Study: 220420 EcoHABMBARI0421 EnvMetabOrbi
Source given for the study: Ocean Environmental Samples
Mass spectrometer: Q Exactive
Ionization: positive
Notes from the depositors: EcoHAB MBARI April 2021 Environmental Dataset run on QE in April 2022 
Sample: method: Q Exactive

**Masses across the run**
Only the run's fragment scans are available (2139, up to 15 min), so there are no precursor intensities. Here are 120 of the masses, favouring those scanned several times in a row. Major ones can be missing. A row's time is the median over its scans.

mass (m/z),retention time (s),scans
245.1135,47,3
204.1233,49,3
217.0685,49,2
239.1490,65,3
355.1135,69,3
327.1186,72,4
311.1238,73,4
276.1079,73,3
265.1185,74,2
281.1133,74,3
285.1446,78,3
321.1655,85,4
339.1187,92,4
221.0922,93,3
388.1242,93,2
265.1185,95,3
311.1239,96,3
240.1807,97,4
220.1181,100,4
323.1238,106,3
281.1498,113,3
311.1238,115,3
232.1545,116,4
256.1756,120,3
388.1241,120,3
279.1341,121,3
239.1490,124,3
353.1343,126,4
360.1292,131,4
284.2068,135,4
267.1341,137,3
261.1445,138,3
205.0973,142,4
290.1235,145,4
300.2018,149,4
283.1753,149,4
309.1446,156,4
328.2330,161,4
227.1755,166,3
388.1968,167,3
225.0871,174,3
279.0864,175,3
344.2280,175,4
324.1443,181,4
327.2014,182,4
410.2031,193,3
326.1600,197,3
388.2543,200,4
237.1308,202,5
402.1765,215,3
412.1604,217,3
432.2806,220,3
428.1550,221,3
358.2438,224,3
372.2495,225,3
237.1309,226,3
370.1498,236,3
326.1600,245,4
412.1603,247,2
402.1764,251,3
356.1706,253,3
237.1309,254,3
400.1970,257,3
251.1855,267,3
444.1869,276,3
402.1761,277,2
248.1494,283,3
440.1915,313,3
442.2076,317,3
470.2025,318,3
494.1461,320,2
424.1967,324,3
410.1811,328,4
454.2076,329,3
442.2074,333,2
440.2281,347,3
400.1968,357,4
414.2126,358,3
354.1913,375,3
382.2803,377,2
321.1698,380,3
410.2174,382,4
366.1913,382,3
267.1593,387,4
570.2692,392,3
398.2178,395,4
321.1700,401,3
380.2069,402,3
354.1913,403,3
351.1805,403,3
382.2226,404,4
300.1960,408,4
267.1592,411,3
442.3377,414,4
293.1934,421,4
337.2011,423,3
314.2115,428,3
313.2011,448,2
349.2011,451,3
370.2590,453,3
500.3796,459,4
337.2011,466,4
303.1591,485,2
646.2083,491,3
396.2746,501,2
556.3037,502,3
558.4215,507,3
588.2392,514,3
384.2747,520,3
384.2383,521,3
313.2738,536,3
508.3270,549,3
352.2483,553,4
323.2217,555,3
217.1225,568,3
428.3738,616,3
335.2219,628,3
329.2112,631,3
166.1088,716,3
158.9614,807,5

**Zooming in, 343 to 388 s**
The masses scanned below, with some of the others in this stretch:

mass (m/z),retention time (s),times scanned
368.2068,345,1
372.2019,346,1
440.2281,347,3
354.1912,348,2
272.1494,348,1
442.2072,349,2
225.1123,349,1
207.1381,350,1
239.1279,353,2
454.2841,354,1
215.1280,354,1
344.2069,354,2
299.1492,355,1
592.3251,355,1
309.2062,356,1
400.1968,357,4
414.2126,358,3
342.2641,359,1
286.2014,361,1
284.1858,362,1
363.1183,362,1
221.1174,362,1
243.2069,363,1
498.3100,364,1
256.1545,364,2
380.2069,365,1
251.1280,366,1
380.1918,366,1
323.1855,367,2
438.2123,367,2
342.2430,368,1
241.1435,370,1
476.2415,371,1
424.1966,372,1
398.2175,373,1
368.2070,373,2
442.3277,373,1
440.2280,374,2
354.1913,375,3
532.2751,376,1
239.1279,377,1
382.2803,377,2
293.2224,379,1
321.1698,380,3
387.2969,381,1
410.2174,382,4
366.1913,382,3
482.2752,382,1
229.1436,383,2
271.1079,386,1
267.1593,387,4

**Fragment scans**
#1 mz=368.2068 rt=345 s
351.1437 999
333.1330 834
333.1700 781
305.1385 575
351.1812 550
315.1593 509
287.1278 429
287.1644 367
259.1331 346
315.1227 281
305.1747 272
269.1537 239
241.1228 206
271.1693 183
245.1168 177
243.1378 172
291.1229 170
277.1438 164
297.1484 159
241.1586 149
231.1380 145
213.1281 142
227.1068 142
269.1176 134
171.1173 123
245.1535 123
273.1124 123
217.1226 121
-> Ion C19H30NO6+, likely [M+NH4]+ of C19H26O6; structure open. Estimated probability 0.99.
Peaks: 171.1173 C13H15+ | 217.1226 C14H17O2+ | 231.1380 C15H19O2+ | 241.1228 C16H17O2+ | 241.1586 C17H21O+ | 243.1378 C16H19O2+ | 245.1535 C16H21O2+ | 259.1331 C16H19O3+ | 269.1176 C17H17O3+ | 269.1537 C18H21O2+ | 271.1693 C18H23O2+ | 273.1124 C16H17O4+ | 277.1438 C16H21O4+ | 287.1278 C17H19O4+ | 287.1644 C18H23O3+ | 291.1229 C16H19O5+ | 297.1484 C19H21O3+ | 305.1385 C17H21O5+ | 305.1747 C18H25O4+ | 315.1593 C19H23O4+ | 333.1700 C19H25O5+ | 351.1812 C19H27O6+

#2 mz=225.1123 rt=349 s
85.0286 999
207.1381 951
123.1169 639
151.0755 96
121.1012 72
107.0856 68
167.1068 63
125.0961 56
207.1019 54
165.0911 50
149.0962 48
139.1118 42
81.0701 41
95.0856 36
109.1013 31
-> Ion C12H17O4+, likely [M+H]+ of C12H16O4; structure open. Estimated probability 0.85.
Peaks: 81.0701 C6H9+ | 85.0286 C4H5O2+ | 107.0856 C8H11+ | 121.1012 C9H13+ | 123.1169 C9H15+ | 125.0961 C8H13O+ | 139.1118 C9H15O+ | 149.0962 C10H13O+ | 151.0755 C9H11O2+ | 165.0911 C10H13O2+ | 167.1068 C10H15O2+ | 207.1019 C12H15O3+

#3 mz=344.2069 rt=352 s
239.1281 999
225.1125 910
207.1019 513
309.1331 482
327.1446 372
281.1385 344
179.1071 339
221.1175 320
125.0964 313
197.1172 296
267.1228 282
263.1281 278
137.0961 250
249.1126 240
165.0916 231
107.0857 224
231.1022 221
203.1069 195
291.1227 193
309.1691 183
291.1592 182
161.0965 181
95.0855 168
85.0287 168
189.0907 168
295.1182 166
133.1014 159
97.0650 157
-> Ion C17H30NO6+, likely [M+NH4]+ of C17H26O6; structure open. Estimated probability 0.82.
Peaks: 85.0287 C4H5O2+ | 95.0855 C7H11+ | 97.0650 C6H9O+ | 107.0857 C8H11+ | 125.0964 C8H13O+ | 133.1014 C10H13+ | 137.0961 C9H13O+ | 161.0965 C11H13O+ | 165.0916 C10H13O2+ | 179.1071 C11H15O2+ | 189.0907 C12H13O2+ | 197.1172 C11H17O3+ | 225.1125 C12H17O4+ | 231.1022 C14H15O3+ | 239.1281 C13H19O4+ | 249.1126 C14H17O4+ | 263.1281 C15H19O4+ | 267.1228 C14H19O5+ | 281.1385 C15H21O5+ | 291.1592 C17H23O4+ | 309.1691 C17H25O5+

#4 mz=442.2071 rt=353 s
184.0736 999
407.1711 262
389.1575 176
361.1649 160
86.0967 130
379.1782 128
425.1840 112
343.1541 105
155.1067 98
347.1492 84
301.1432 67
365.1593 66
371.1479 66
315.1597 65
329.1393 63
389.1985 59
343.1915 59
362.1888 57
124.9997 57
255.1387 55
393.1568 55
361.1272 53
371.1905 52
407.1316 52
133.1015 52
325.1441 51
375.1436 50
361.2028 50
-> Mass differences fit H2O + NH3 to 407.1711. Formula candidates: C21H32NO9+ 0.77. Assuming C21H32NO9+: assigned ions: 407.1711 C21H27O8+, 375.1436 C20H23O7+, 365.1593 C19H25O7+, 361.1649 C20H25O6+, 347.1492 C19H23O6+, 343.1541 C20H23O5+, 329.1393 C19H21O5+, 325.1441 C20H21O4+, 315.1597 C19H23O4+, 301.1432 C18H21O4+, 155.1067 C9H15O2+, 133.1015 C10H13+.

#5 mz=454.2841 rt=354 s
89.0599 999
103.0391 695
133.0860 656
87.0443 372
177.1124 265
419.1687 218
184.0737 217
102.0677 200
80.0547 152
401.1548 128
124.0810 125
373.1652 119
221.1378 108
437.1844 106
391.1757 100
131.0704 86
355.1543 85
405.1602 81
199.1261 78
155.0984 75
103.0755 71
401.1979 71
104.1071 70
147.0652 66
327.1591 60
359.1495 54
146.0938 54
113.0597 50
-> Small ions: 147.0652 C6H11O4+, 133.0860 C6H13O3+, 131.0704 C6H11O3+, 104.1071 C5H14NO+, 103.0755 C5H11O2+, 103.0391 C4H7O3+, 89.0599 C4H9O2+, 87.0443 C4H7O2+.

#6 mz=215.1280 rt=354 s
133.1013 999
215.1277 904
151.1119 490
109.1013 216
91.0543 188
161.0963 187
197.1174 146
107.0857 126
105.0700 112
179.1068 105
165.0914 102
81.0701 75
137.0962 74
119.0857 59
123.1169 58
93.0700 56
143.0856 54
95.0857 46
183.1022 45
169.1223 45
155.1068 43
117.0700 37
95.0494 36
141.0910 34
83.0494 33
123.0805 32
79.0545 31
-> A weak lead: FA 11:2;O2, C11H18O4, [M+H]+. Estimated probability 0.61.
Peaks: 81.0701 C6H9+ | 91.0543 C7H7+ | 93.0700 C7H9+ | 95.0857 C7H11+ | 105.0700 C8H9+ | 107.0857 C8H11+ | 109.1013 C8H13+ | 119.0857 C9H11+ | 123.1169 C9H15+ | 133.1013 C10H13+ | 137.0962 C9H13O+ | 143.0856 C11H11+ | 151.1119 C10H15O+ | 155.1068 C9H15O2+ | 161.0963 C11H13O+ | 165.0914 C10H13O2+ | 169.1223 C10H17O2+ | 179.1068 C11H15O2+ | 183.1022 C10H15O3+ | 197.1174 C11H17O3+ | 215.1277 precursor

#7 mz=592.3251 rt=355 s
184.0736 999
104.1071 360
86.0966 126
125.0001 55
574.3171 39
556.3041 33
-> Formula candidates: C28H51NO10P+ 0.65; C33H47NNaO7+ 0.17; C30H51KNO8+ 0.12. The first would be C28H50NO10P as [M+H]+. Assuming C28H51NO10P+: fragments: 184.0736 C5H15NO4P+, 125.0001 C2H6O4P+, 104.1071 C5H14NO+, 86.0966 C5H12N+.

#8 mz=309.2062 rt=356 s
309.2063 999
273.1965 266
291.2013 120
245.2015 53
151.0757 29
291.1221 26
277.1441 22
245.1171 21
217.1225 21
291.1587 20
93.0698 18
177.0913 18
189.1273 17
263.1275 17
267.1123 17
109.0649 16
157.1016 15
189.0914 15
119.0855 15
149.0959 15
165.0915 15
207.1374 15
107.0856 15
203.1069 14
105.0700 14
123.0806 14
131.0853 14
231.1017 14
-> Tentative composition C18H29O4+.

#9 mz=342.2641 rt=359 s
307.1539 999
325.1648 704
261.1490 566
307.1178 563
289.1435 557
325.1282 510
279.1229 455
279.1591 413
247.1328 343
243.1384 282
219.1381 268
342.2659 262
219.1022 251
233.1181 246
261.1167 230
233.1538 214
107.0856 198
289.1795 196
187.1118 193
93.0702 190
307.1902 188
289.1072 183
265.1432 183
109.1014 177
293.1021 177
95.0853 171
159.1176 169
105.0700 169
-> Composition C19H36NO4+; not identified further. A better scan would help confirm this. Much of the strong signal is not assigned to this ion.

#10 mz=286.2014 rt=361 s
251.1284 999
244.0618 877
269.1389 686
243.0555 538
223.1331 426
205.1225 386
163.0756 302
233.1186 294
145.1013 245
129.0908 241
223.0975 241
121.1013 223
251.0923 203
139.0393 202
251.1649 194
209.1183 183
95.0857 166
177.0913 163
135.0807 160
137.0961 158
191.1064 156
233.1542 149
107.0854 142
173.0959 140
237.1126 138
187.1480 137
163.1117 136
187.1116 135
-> Tentative composition C15H28NO4+. The call may need more than this one scan. Estimated probability 0.59.
Peaks: 95.0857 C7H11+ | 107.0854 C8H11+ | 121.1013 C9H13+ | 129.0908 C7H13O2+ | 135.0807 C9H11O+ | 137.0961 C9H13O+ | 139.0393 C7H7O3+ | 145.1013 C11H13+ | 173.0959 C12H13O+ | 187.1116 C13H15O+ | 187.1480 C14H19+ | 191.1064 C12H15O2+ | 205.1225 C13H17O2+ | 209.1183 C12H17O3+ | 223.1331 C13H19O3+ | 233.1542 C15H21O2+ | 251.1649 C15H23O3+

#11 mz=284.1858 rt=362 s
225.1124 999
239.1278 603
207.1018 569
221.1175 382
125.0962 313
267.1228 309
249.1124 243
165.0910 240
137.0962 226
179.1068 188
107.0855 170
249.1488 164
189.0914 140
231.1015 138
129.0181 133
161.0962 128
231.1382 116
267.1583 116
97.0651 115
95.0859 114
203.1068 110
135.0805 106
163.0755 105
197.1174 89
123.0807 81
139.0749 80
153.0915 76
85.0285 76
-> Ion C15H26NO4+, likely [M+NH4]+ of C15H22O4; structure open. Estimated probability 0.79.
Peaks: 85.0285 C4H5O2+ | 95.0859 C7H11+ | 97.0651 C6H9O+ | 107.0855 C8H11+ | 123.0807 C8H11O+ | 125.0962 C8H13O+ | 129.0181 C5H5O4+ | 135.0805 C9H11O+ | 137.0962 C9H13O+ | 139.0749 C8H11O2+ | 153.0915 C9H13O2+ | 165.0910 C10H13O2+ | 179.1068 C11H15O2+ | 189.0914 C12H13O2+ | 197.1174 C11H17O3+ | 203.1068 C13H15O2+ | 207.1018 C12H15O3+ | 221.1175 C13H17O3+ | 225.1124 C12H17O4+ | 231.1382 C15H19O2+ | 239.1278 C13H19O4+ | 249.1488 C15H21O3+

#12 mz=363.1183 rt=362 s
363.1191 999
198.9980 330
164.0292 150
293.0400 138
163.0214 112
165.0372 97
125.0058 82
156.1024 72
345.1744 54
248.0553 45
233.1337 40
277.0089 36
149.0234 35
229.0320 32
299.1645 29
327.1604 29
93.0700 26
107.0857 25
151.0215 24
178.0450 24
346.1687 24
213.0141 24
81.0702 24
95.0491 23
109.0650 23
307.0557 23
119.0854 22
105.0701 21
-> Small ions: 156.1024 C8H14NO2+, 119.0854 C9H11+, 109.0650 C7H9O+, 107.0857 C8H11+, 105.0701 C8H9+, 95.0491 C6H7O+, 93.0700 C7H9+, 81.0702 C6H9+.

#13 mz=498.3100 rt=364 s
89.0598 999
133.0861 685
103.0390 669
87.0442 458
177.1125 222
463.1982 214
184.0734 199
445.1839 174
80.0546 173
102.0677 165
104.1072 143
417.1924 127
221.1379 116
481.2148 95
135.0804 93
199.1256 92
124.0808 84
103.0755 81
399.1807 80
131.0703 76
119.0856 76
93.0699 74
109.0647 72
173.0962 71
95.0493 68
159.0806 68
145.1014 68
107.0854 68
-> Small ions: 145.1014 C11H13+, 135.0804 C9H11O+, 133.0861 C6H13O3+, 131.0703 C6H11O3+, 119.0856 C9H11+, 109.0647 C7H9O+, 107.0854 C8H11+, 104.1072 C5H14NO+, 103.0755 C5H11O2+, 103.0390 C4H7O3+, 95.0493 C6H7O+, 93.0699 C7H9+, 89.0598 C4H9O2+, 87.0442 C4H7O2+. Formula candidates: C23H48NO8S+ 0.13.

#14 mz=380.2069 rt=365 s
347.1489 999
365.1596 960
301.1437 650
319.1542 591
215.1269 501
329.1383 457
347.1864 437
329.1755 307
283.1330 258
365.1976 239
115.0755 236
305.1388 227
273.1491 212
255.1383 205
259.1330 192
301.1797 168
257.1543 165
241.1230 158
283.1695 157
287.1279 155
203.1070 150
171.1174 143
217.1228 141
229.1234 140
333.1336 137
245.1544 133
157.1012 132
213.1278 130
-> Ion C20H30NO6+, likely [M+NH4]+ of C20H26O6; structure open. Estimated probability 0.84.
Peaks: 115.0755 C6H11O2+ | 157.1012 C12H13+ | 171.1174 C13H15+ | 203.1070 C13H15O2+ | 213.1278 C15H17O+ | 217.1228 C14H17O2+ | 229.1234 C15H17O2+ | 245.1544 C16H21O2+ | 255.1383 C17H19O2+ | 257.1543 C17H21O2+ | 259.1330 C16H19O3+ | 273.1491 C17H21O3+ | 283.1330 C18H19O3+ | 283.1695 C19H23O2+ | 287.1279 C17H19O4+ | 301.1437 C18H21O4+ | 301.1797 C19H25O3+ | 305.1388 C17H21O5+ | 319.1542 C18H23O5+

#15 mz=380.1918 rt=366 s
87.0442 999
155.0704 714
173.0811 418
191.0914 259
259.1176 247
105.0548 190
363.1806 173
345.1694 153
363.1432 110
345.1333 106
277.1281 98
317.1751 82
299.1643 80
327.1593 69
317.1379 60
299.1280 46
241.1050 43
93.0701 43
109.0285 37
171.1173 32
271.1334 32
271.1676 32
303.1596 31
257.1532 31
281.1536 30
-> [M+NH4]+ of C16H26O9; best candidate, uncertain: CC(O)CC(=O)OC(C)CC(=O)OC(C)CC(=O)OC(C)CC(=O)O. Estimated probability 0.69.
Chance of each structure for C16H26O9 [M+NH4]+: CC(O)CC(=O)OC(C)CC(=O)OC(C)CC(=O)OC(C)CC(=O)O 0.69 | something else 0.31
Peaks: 87.0442 C4H7O2+ | 93.0701 C7H9+ | 105.0548 C4H9O3+ | 155.0704 C8H11O3+ | 173.0811 C8H13O4+ | 191.0914 C8H15O5+ | 259.1176 C12H19O6+ | 277.1281 C12H21O7+

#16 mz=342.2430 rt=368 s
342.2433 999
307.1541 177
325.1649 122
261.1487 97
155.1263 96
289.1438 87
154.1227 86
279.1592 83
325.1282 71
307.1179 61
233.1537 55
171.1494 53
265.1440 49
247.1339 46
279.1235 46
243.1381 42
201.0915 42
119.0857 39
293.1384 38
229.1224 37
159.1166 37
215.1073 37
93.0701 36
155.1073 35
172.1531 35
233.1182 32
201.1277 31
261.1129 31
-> Ion C22H32NO2+, likely [M+H]+ of C22H31NO2; structure open.

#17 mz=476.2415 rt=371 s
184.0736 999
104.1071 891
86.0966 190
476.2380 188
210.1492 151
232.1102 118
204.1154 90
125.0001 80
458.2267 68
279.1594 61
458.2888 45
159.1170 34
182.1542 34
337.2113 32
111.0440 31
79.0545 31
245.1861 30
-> A weak lead: LPC 14:4;O, C22H38NO8P, [M+H]+. Estimated probability 0.54.
Peaks: 86.0966 C5H12N+ | 104.1071 C5H14NO+ | 125.0001 C2H6O4P+ | 184.0736 C5H15NO4P+ | 210.1492 C12H20NO2+ | 232.1102 C10H19NO3P+ | 279.1594 C16H23O4+ | 476.2380 precursor

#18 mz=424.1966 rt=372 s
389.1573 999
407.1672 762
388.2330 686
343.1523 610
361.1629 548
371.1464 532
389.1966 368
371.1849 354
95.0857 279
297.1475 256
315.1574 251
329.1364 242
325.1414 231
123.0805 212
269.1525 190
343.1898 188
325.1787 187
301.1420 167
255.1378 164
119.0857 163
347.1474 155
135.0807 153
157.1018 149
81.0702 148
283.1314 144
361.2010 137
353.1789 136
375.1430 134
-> Small ions: 135.0807 C9H11O+, 123.0805 C8H11O+, 119.0857 C9H11+, 95.0857 C7H11+, 81.0702 C6H9+.

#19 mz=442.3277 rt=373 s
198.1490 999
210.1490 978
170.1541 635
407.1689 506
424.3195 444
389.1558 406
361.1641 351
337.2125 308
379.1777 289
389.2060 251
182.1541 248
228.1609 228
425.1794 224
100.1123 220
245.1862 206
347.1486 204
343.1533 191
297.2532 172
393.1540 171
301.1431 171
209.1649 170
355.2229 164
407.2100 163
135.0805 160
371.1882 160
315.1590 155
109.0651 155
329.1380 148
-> Formula candidates: C23H44N3O5+ 0.70. The first would be C23H43N3O5 as [M+H]+. Assuming C23H44N3O5+: fragments: 355.2229 C18H31N2O5+, 297.2532 C17H33N2O2+, 245.1862 C12H25N2O3+, 210.1490 C12H20NO2+, 209.1649 C12H21N2O+, 198.1490 C11H20NO2+, 182.1541 C11H20NO+, 170.1541 C10H20NO+, 135.0805 C9H11O+, 109.0651 C7H9O+, 100.1123 C6H14N+.

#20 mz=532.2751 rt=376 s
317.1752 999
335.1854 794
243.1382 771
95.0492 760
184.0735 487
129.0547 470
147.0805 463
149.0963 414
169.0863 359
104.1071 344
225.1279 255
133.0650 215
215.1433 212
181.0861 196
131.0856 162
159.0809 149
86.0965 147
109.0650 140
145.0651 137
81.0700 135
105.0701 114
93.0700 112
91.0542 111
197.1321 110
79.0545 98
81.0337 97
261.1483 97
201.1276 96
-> Formula candidates: C25H42NO11+ 0.88. Assuming C25H42NO11+: assigned product ions: 335.1854 C19H27O5+, 261.1483 C16H21O3+, 243.1382 C16H19O2+, 225.1279 C16H17O+, 215.1433 C15H19O+, 201.1276 C14H17O+, 197.1321 C15H17+, 181.0861 C10H13O3+, 169.0863 C9H13O3+, 159.0809 C11H11O+, 149.0963 C10H13O+, 147.0805 C10H11O+, 145.0651 C10H9O+, 133.0650 C9H9O+, 131.0856 C10H11+, 129.0547 C6H9O3+, 109.0650 C7H9O+, 105.0701 C8H9+, 95.0492 C6H7O+, 93.0700 C7H9+, 91.0542 C7H7+, 81.0700 C6H9+, 81.0337 C5H5O+, 79.0545 C6H7+.

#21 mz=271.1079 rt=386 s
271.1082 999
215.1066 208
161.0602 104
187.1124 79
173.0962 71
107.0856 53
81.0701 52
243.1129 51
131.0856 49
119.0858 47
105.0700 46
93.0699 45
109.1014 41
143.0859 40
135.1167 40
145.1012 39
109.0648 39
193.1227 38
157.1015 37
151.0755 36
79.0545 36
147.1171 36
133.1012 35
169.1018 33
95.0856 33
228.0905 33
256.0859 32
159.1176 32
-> Mass differences fit CO to 243.1129. Formula candidates: C15H15N2O3+ 0.78. The first would be C15H14N2O3 as [M+H]+. Assuming C15H15N2O3+: fragment formulas: 243.1129 C14H15N2O2+, 215.1066 C14H15O2+, 187.1124 C13H15O+, 173.0962 C12H13O+, 169.1018 C13H13+, 161.0602 C10H9O2+, 159.1176 C12H15+, 157.1015 C12H13+, 151.0755 C9H11O2+, 145.1012 C11H13+, 143.0859 C11H11+, 131.0856 C10H11+, 119.0858 C9H11+, 109.0648 C7H9O+, 107.0856 C8H11+, 105.0700 C8H9+, 95.0856 C7H11+, 93.0699 C7H9+, 81.0701 C6H9+, 79.0545 C6H7+.

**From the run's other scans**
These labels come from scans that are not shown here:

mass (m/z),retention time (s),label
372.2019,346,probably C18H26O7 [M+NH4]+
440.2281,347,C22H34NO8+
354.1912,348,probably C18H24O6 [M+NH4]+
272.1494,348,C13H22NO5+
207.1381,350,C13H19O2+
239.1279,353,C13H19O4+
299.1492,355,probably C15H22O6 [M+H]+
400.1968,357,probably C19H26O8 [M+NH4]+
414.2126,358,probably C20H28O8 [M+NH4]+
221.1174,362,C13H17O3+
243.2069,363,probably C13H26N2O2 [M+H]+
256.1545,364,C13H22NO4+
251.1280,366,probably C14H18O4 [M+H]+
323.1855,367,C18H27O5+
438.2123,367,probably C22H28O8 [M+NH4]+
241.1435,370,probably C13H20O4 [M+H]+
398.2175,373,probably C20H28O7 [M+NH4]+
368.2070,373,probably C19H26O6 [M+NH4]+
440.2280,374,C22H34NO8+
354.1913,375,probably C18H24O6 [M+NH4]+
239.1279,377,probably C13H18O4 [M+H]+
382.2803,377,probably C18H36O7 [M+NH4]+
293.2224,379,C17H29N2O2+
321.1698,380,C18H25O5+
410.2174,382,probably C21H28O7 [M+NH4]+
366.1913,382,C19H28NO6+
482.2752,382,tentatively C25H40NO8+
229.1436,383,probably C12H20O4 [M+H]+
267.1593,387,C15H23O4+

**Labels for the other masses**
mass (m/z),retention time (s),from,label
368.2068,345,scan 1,probably C19H26O6 [M+NH4]+
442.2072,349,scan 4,unknown
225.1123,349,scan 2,probably C12H16O4 [M+H]+
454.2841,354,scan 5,unknown
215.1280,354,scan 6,"tentatively FA 11:2;O2, C11H18O4 [M+H]+"
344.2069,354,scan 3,probably C17H26O6 [M+NH4]+
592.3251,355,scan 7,unknown
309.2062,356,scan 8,tentatively C18H29O4+
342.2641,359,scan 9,probably C19H36NO4+ (the spectrum may be mixed)
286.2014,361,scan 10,tentatively C15H28NO4+
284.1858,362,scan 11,probably C15H22O4 [M+NH4]+
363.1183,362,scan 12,unknown
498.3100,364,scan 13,unknown
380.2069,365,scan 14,probably C20H26O6 [M+NH4]+
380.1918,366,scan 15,"tentatively CC(O)CC(=O)OC(C)CC(=O)OC(C)CC(=O)OC(C)CC(=O)O, C16H26O9 [M+NH4]+"
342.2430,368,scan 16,probably C22H31NO2 [M+H]+
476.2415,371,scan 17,"tentatively LPC 14:4;O, C22H38NO8P [M+H]+"
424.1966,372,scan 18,unknown
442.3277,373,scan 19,unknown
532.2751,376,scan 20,unknown
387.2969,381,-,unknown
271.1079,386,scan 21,unknown